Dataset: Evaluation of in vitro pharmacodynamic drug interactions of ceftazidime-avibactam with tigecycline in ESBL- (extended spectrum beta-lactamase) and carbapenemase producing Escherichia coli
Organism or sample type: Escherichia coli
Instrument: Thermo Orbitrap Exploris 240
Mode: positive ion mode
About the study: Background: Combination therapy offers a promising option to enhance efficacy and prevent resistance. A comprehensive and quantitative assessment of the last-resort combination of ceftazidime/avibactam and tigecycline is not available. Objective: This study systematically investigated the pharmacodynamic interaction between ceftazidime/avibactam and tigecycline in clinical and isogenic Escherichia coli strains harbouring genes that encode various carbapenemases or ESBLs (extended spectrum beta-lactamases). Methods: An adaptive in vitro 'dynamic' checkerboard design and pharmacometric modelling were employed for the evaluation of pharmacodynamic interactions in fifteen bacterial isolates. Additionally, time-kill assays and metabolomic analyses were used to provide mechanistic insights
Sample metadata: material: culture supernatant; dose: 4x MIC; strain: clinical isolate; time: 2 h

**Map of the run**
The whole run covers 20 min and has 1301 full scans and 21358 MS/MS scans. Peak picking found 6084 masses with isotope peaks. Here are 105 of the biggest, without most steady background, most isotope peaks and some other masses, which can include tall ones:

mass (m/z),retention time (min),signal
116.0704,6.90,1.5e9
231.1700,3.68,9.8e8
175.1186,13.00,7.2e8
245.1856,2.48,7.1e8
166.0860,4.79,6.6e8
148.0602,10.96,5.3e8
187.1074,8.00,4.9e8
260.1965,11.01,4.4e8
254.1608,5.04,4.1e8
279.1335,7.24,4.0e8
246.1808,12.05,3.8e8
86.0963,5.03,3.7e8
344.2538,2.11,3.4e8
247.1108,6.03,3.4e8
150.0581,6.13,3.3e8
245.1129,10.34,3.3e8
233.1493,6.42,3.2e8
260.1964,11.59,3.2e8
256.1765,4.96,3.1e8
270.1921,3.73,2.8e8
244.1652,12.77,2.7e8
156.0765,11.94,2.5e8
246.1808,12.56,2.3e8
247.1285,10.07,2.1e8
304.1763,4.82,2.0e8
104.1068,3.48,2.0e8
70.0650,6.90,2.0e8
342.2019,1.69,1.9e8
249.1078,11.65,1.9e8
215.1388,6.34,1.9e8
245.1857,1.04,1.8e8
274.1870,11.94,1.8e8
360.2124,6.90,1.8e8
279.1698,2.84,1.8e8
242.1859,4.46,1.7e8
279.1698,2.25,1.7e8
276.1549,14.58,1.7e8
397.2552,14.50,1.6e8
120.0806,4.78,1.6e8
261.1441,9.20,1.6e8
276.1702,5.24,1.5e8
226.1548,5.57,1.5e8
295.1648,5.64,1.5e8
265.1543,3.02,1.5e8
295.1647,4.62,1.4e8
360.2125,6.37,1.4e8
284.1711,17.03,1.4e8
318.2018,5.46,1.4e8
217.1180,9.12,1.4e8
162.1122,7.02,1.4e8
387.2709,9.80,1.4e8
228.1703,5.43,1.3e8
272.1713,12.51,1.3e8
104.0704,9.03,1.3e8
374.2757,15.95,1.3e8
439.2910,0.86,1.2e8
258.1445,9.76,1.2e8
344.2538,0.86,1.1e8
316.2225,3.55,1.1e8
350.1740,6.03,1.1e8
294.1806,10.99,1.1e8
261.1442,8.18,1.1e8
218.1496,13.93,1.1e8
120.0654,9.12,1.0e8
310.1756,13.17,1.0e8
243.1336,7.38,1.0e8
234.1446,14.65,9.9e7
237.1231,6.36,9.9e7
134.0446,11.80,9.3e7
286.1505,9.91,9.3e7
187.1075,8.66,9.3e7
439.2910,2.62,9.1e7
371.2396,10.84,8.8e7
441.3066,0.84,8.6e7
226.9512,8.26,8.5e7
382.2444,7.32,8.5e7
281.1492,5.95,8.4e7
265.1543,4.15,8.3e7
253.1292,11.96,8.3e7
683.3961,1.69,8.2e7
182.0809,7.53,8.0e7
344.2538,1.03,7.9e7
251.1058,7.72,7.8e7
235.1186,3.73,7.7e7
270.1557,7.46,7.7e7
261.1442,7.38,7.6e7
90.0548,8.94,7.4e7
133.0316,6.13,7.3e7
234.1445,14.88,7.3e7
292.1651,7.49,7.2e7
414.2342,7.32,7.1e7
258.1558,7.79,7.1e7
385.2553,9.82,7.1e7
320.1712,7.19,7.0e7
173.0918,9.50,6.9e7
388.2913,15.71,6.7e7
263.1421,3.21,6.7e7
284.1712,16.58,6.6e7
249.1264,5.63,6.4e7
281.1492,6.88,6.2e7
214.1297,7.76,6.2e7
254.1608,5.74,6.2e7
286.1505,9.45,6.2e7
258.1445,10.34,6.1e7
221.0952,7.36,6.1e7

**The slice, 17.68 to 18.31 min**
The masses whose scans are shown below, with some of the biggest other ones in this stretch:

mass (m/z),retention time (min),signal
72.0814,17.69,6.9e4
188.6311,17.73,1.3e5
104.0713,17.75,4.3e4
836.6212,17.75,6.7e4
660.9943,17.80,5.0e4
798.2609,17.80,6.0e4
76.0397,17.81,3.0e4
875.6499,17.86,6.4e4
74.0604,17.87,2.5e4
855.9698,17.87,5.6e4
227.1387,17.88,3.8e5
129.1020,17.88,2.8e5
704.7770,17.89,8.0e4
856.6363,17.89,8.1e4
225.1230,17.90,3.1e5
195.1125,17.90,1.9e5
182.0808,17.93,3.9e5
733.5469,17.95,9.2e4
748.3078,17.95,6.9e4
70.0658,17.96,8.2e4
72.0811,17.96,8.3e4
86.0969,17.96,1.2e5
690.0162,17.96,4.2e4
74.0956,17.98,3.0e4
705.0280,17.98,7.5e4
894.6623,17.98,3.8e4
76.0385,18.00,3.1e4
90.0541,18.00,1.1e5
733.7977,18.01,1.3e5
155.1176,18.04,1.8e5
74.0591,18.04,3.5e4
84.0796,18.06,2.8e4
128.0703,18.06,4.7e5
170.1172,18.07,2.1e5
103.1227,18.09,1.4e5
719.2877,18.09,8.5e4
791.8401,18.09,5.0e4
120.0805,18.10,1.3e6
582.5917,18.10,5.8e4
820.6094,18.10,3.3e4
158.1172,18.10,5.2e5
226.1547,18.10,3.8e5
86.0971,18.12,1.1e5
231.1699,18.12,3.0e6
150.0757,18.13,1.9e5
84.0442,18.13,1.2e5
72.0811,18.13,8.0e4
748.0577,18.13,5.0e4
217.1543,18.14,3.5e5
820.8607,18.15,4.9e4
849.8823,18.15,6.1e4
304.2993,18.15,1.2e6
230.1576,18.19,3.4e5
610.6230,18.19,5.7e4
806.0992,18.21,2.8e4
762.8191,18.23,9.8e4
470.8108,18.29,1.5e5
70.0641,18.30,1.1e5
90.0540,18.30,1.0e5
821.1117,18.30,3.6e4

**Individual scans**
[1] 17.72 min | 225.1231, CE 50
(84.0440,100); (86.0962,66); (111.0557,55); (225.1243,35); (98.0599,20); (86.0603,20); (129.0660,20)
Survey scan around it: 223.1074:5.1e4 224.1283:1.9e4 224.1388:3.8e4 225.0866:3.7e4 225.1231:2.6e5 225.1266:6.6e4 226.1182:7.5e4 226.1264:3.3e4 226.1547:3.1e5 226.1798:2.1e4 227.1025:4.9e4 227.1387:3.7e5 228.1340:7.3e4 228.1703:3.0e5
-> Ion formula C11H17N2O3+; adduct and structure open. Estimated probability 1.00.
Annotated peaks:
- 84.0440 = C4H6NO+ (loss of C7H11NO2)
- 86.0603 = C4H8NO+ (loss of C7H9NO2)
- 86.0962 = C5H12N+ (loss of C6H5NO3)
- 98.0599 = C5H8NO+ (loss of C6H9NO2)
- 111.0557 = C5H7N2O+ (loss of C6H10O2)
- 129.0660 = C5H9N2O2+ (loss of C6H8O)
- 225.1243 = C11H17N2O3+ precursor

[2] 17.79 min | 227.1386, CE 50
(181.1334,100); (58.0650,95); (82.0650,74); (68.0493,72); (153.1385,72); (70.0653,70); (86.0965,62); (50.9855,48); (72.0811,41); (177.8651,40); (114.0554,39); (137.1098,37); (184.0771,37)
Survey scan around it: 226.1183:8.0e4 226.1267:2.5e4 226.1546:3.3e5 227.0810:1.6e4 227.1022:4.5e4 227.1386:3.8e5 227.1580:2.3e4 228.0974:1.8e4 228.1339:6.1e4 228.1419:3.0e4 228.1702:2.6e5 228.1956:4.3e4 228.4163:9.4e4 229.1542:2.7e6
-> Formula C11H18N2O3 ([M+H]+), rings plus double bonds: 4. No structure assigned.
Annotated peaks:
- 58.0650 = C3H8N+ (loss of C8H11NO3)
- 68.0493 = C4H6N+ (loss of C7H13NO3)
- 70.0653 = C4H8N+ (loss of C7H11NO3)
- 72.0811 = C4H10N+ (loss of C7H9NO3)
- 82.0650 = C5H8N+ (loss of C6H11NO3)
- 86.0965 = C5H12N+ (loss of C6H7NO3)
- 114.0554 = C5H8NO2+ (loss of C6H11NO)
- 153.1385 = C9H17N2+ (loss of C2H2O3)
- 181.1334 = C10H17N2O+ (loss of CH2O2)

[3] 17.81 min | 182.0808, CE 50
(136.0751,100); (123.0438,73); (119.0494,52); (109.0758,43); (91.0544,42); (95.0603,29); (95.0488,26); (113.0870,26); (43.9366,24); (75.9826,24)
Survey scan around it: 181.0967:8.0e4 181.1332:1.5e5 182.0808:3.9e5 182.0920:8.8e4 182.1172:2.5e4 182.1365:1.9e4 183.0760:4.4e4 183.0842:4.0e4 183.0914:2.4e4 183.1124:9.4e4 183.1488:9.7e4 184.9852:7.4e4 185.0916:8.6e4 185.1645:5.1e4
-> C9H11NO3, seen as [M+H]+; assigned to Tyrosine, NC(Cc1ccc(O)cc1)C(=O)O. Estimated probability 0.91. Likely class: Carboxylic acids and derivatives.
Ranked candidates for C9H11NO3 [M+H]+:
- 0.91 Tyrosine, NC(Cc1ccc(O)cc1)C(=O)O
- 0.09 something else
Annotated peaks:
- 91.0544 = C7H7+ benzyl/tropylium
- 95.0488 = C6H7O+ from *c1ccc(O)cc1
- 119.0494 = C8H7O+ (loss of CH5NO2)
- 123.0438 = C7H7O2+ (loss of C2H5NO)
- 136.0751 = C8H10NO+ tyrosine immonium

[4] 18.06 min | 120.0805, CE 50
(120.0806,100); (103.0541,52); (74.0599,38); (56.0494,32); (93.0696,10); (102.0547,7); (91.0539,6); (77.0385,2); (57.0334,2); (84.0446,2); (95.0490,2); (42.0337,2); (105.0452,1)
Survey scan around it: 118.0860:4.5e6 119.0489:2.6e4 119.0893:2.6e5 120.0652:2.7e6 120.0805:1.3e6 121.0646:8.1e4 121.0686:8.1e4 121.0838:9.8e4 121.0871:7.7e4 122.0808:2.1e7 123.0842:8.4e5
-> Ion formula C8H10N+; adduct and structure open. May be an in-source fragment. Estimated probability 1.00.
Annotated peaks:
- 56.0494 = C3H6N+ (loss of C5H4)
- 77.0385 = C6H5+ (loss of C2H5N)
- 91.0539 = C7H7+ (loss of CH3N)
- 93.0696 = C7H9+ (loss of HCN)
- 103.0541 = C8H7+ (loss of NH3)
- 120.0806 = C8H10N+ precursor

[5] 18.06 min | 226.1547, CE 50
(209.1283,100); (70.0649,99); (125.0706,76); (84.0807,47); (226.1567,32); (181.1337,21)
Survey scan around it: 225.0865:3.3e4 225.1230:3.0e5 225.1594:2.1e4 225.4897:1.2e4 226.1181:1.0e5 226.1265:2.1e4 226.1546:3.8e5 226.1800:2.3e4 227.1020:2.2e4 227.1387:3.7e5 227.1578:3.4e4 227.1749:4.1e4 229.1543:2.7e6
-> C11H20N3O2+; most likely C11H19N3O2 as [M+H]+. No structure assigned. Estimated probability 0.82. Likely class: Carboxylic acids and derivatives.
Annotated peaks:
- 70.0649 = C4H8N+ (loss of C7H12N2O2)
- 84.0807 = C5H10N+ (loss of C6H10N2O2)
- 125.0706 = C6H9N2O+ (loss of C5H11NO)
- 181.1337 = C10H17N2O+ (loss of CH3NO)
- 209.1283 = C11H17N2O2+ (loss of NH3)
- 226.1567 = C11H20N3O2+ precursor

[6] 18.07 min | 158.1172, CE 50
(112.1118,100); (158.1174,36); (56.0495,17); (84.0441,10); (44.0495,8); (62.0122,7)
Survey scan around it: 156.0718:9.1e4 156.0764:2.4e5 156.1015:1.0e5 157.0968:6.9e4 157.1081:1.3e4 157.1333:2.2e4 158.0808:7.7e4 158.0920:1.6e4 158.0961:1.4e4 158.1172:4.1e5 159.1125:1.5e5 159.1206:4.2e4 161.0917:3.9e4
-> C8H16NO2+; most likely C8H15NO2 as [M+H]+. No structure assigned. Estimated probability 0.86. Likely class: Carboxylic acids and derivatives.
Annotated peaks:
- 44.0495 = C2H6N+ (loss of C6H10O2)
- 56.0495 = C3H6N+ (loss of C5H10O2)
- 84.0441 = C4H6NO+ (loss of C4H10O)
- 112.1118 = C7H14N+ (loss of CH2O2)
- 158.1174 = C8H16NO2+ precursor

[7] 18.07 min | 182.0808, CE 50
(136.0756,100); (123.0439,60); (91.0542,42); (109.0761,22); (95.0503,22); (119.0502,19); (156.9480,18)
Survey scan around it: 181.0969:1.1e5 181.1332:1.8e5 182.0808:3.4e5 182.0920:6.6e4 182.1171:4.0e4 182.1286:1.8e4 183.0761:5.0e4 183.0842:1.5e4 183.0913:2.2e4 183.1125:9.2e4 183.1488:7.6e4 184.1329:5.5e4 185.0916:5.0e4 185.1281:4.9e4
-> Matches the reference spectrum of Tyrosine. Formula C9H11NO3, ion [M+H]+, structure OC(=O)C(N)Cc1ccc(O)cc1. Class: Carboxylic acids and derivatives.
Annotated peaks:
- 91.0542 = C7H7+ benzyl/tropylium
- 123.0439 = C7H7O2+ (loss of C2H5NO)
- 136.0756 = C8H10NO+ tyrosine immonium

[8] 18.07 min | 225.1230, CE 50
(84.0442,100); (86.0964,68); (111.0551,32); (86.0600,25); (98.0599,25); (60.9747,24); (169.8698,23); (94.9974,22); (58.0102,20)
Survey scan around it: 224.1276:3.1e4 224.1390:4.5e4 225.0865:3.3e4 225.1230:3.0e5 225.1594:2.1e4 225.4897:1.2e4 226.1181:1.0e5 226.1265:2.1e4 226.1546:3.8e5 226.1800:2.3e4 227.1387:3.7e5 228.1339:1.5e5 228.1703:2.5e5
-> Ion formula C11H17N2O3+; adduct and structure open. Estimated probability 0.99.
Annotated peaks:
- 84.0442 = C4H6NO+ (loss of C7H11NO2)
- 86.0600 = C4H8NO+ (loss of C7H9NO2)
- 86.0964 = C5H12N+ (loss of C6H5NO3)
- 98.0599 = C5H8NO+ (loss of C6H9NO2)
- 111.0551 = C5H7N2O+ (loss of C6H10O2)

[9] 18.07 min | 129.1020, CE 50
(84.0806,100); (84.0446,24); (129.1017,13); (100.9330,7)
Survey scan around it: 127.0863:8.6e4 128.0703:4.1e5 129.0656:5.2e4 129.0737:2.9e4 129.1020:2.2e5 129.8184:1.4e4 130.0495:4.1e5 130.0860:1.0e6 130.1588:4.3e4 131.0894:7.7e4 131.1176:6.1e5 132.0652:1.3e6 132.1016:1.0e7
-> Ion formula C6H13N2O+; adduct and structure open. Estimated probability 1.00. Likely class: Carboxylic acids and derivatives. May be an in-source fragment.
Annotated peaks:
- 84.0446 = C4H6NO+ (loss of C2H7N)
- 84.0806 = C5H10N+ (loss of CH3NO)
- 129.1017 = C6H13N2O+ precursor

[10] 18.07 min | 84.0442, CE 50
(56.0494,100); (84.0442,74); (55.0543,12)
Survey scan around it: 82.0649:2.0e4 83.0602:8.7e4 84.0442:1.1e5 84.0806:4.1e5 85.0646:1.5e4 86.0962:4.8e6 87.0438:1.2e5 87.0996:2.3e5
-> Ion formula C4H6NO+; adduct and structure open. May be an in-source fragment. Estimated probability 0.99.
Annotated peaks:
- 56.0494 = C3H6N+ (loss of CO)
- 84.0442 = C4H6NO+ precursor

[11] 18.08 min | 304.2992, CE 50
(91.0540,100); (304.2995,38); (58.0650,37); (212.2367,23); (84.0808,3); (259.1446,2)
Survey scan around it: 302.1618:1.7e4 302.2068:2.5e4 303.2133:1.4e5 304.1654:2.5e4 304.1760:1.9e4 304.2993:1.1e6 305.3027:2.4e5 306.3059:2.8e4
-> Ion formula C21H38N+; adduct and structure open. Estimated probability 1.00. Likely class: Benzene and substituted derivatives.
Annotated peaks:
- 58.0650 = C3H8N+
- 91.0540 = C7H7+
- 212.2367 = C14H30N+ (loss of C7H8)
- 304.2995 = C21H38N+ precursor

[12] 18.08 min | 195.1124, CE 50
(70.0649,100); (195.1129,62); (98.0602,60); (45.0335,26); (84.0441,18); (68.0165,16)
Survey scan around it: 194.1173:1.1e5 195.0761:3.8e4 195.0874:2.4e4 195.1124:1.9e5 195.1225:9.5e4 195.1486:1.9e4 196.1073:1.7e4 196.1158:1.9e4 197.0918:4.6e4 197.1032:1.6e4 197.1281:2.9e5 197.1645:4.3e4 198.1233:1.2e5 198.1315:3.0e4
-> Ion formula C10H15N2O2+; adduct and structure open. Estimated probability 0.99.
Annotated peaks:
- 45.0335 = C2H5O+ (loss of C8H10N2O)
- 70.0649 = C4H8N+ (loss of C6H7NO2)
- 84.0441 = C4H6NO+ (loss of C6H9NO)
- 98.0602 = C5H8NO+ (loss of C5H7NO)
- 195.1129 = C10H15N2O2+ precursor

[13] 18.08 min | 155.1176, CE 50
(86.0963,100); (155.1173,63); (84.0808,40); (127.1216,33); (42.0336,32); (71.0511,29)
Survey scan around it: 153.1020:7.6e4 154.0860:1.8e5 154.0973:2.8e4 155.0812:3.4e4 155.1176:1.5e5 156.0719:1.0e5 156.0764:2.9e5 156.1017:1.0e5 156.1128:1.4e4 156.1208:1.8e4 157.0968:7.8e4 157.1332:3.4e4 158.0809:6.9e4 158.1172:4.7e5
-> Ion formula C8H15N2O+; adduct and structure open. Estimated probability 0.98.
Ranked candidates for C8H14N2O [M+H]+:
- 0.08 2-(1-propylaziridin-2-yl)-4,5-dihydro-1,3-oxazole, CCCN1CC1C1=NCCO1
- 0.03 5-methyl-2-methylidene-5-propan-2-ylimidazolidin-4-one, C=C1NC(=O)C(C)(C(C)C)N1
- 0.89 something else
Annotated peaks:
- 42.0336 = C2H4N+ (loss of C6H11NO)
- 84.0808 = C5H10N+ (loss of C3H5NO)
- 86.0963 = C5H12N+ (loss of C3H3NO)
- 155.1173 = C8H15N2O+ precursor

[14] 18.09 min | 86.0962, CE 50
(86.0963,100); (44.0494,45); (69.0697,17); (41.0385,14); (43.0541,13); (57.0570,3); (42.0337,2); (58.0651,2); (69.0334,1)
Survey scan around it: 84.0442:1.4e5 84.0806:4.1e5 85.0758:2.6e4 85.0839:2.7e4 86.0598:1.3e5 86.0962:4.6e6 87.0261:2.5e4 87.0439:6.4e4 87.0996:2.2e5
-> Ion formula C5H12N+; adduct and structure open. Estimated probability 1.00.
Annotated peaks:
- 41.0385 = C3H5+ (loss of C2H7N)
- 42.0337 = C2H4N+ (loss of C3H8)
- 43.0541 = C3H7+ (loss of C2H5N)
- 44.0494 = C2H6N+ (loss of C3H6)
- 69.0697 = C5H9+ (loss of NH3)
- 86.0963 = C5H12N+ precursor

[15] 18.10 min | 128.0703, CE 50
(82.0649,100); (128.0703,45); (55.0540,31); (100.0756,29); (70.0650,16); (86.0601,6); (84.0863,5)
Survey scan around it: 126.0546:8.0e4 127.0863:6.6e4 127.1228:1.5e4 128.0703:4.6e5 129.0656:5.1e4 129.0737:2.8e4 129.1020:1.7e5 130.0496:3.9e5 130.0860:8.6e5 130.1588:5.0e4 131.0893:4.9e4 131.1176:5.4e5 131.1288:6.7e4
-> Ion formula C6H10NO2+; adduct and structure open. Estimated probability 1.00.
Annotated peaks:
- 55.0540 = C4H7+ (loss of C2H3NO2)
- 70.0650 = C4H8N+ (loss of C2H2O2)
- 82.0649 = C5H8N+ (loss of CH2O2)
- 86.0601 = C4H8NO+ (loss of C2H2O)
- 100.0756 = C5H10NO+ (loss of CO)
- 128.0703 = C6H10NO2+ precursor

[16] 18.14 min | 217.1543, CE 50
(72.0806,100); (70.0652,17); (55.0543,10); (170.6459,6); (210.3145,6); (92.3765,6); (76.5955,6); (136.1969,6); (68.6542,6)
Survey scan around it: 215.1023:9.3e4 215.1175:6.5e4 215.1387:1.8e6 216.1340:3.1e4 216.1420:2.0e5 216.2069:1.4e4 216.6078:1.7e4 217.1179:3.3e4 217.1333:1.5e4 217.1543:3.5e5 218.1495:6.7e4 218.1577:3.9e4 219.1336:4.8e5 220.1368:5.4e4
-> C10H21N2O3+; most likely C10H20N2O3 as [M+H]+. No structure assigned. Estimated probability 0.97. Likely class: Carboxylic acids and derivatives.
Ranked candidates for C10H20N2O3 [M+H]+:
- 0.15 Valylvaline, CC(C)C(N)C(=O)NC(C(=O)O)C(C)C
- 0.85 something else
Annotated peaks:
- 55.0543 = C4H7+ (loss of C6H14N2O3)
- 70.0652 = C4H8N+ (loss of C6H13NO3)
- 72.0806 = C4H10N+ (loss of C6H11NO3)

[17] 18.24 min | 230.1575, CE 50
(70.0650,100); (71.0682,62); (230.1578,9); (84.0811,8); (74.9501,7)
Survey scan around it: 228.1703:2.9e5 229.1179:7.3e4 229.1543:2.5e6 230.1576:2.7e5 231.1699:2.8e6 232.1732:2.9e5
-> Ion formula C11H21N2O3+; adduct and structure open. The selected precursor is its M+1 isotope peak. Estimated probability 0.94.

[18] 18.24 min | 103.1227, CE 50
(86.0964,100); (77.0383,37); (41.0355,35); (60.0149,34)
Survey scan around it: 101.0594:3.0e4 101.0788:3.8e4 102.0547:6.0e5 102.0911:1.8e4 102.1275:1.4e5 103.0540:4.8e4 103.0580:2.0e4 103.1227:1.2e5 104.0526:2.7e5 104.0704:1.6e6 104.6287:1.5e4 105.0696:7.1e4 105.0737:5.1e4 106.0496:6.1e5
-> C5H15N2+; most likely C5H14N2 as [M+H]+. No structure assigned.

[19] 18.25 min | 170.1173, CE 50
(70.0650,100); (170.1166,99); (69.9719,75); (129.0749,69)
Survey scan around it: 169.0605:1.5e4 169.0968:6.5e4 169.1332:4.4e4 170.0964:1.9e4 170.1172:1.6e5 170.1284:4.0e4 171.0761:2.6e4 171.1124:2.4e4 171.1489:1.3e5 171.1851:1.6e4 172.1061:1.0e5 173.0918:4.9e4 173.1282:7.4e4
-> C9H16NO2+; most likely C9H15NO2 as [M+H]+. No structure assigned.

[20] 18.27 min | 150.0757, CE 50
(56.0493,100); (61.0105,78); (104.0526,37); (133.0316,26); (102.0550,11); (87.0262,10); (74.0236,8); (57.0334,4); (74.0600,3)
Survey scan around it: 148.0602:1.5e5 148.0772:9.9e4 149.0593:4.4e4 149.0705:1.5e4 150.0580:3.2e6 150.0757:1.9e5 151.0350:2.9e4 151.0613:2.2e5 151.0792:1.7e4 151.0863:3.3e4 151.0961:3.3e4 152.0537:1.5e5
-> C5H12NO4+; most likely C5H11NO4 as [M+H]+. No structure assigned. Much of the strong signal is not assigned to this ion. The spectrum may be mixed.

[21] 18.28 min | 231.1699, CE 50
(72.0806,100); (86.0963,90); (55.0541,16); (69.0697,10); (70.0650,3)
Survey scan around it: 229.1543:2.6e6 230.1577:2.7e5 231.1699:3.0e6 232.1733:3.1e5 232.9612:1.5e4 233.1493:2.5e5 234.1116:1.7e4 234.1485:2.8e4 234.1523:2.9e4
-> Tentatively ValylIsoleucine, CCC(C)C(NC(=O)C(N)C(C)C)C(=O)O or a related isomer (C11H22N2O3, [M+H]+). Estimated probability 0.55. Likely class: Carboxylic acids and derivatives.
Annotated peaks:
- 55.0541 = C4H7+ (loss of C7H16N2O3)
- 69.0697 = C5H9+ (loss of C6H14N2O3)
- 72.0806 = C4H10N+ (loss of C7H13NO3)
- 86.0963 = C5H12N+ (loss of C6H11NO3)

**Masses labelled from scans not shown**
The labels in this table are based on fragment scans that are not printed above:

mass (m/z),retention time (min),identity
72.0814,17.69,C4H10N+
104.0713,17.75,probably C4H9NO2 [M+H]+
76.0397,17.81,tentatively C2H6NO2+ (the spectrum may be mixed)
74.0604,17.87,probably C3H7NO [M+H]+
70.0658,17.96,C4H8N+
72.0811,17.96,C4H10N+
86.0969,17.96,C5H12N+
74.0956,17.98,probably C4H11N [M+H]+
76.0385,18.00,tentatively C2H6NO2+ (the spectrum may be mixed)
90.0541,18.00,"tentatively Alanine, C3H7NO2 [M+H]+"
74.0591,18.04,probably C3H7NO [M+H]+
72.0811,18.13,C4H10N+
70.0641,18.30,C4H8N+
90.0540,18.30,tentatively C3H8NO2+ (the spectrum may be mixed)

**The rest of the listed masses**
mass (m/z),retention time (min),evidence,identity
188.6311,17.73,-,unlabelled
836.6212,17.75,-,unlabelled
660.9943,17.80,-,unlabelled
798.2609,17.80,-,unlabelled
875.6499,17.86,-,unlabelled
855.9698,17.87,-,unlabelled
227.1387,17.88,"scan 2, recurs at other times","probably C11H18N2O3 [M+H]+ (perhaps background, or a peak's tail)"
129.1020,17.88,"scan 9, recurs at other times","C6H13N2O+ (perhaps background, or a peak's tail)"
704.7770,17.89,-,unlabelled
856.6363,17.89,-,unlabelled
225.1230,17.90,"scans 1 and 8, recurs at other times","C11H17N2O3+ (perhaps background, or a peak's tail)"
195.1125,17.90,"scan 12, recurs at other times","C10H15N2O2+ (perhaps background, or a peak's tail)"
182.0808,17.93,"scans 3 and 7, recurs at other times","Tyrosine, C9H11NO3 [M+H]+ (perhaps background, or a peak's tail)"
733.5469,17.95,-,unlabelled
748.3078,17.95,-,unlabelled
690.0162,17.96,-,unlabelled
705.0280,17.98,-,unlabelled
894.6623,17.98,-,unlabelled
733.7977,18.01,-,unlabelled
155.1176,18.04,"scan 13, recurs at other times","C8H15N2O+ (perhaps background, or a peak's tail)"
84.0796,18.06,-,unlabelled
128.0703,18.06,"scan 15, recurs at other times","C6H10NO2+ (perhaps background, or a peak's tail)"
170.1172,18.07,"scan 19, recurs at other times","probably C9H15NO2 [M+H]+ (perhaps background, or a peak's tail)"
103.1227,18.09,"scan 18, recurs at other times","probably C5H14N2 [M+H]+ (perhaps background, or a peak's tail)"
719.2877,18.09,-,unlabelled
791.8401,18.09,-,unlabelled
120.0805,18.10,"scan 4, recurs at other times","C8H10N+ (perhaps background, or a peak's tail)"
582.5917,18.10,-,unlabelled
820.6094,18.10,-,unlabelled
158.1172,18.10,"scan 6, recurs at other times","probably C8H15NO2 [M+H]+ (perhaps background, or a peak's tail)"
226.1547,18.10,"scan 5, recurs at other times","probably C11H19N3O2 [M+H]+ (perhaps background, or a peak's tail)"
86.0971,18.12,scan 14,C5H12N+
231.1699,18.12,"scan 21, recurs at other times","tentatively ValylIsoleucine or an isomer, C11H22N2O3 [M+H]+ (perhaps background, or a peak's tail)"
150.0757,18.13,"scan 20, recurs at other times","probably C5H11NO4 [M+H]+ (the spectrum may be mixed) (perhaps background, or a peak's tail)"
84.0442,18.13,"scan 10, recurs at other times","C4H6NO+ (perhaps background, or a peak's tail)"
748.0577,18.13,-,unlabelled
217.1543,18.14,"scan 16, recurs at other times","probably C10H20N2O3 [M+H]+ (perhaps background, or a peak's tail)"
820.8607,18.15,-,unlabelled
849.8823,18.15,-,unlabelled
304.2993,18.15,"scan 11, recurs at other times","C21H38N+ (perhaps background, or a peak's tail)"
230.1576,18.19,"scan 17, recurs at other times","perhaps an isotope peak of C11H21N2O3+ (perhaps background, or a peak's tail)"
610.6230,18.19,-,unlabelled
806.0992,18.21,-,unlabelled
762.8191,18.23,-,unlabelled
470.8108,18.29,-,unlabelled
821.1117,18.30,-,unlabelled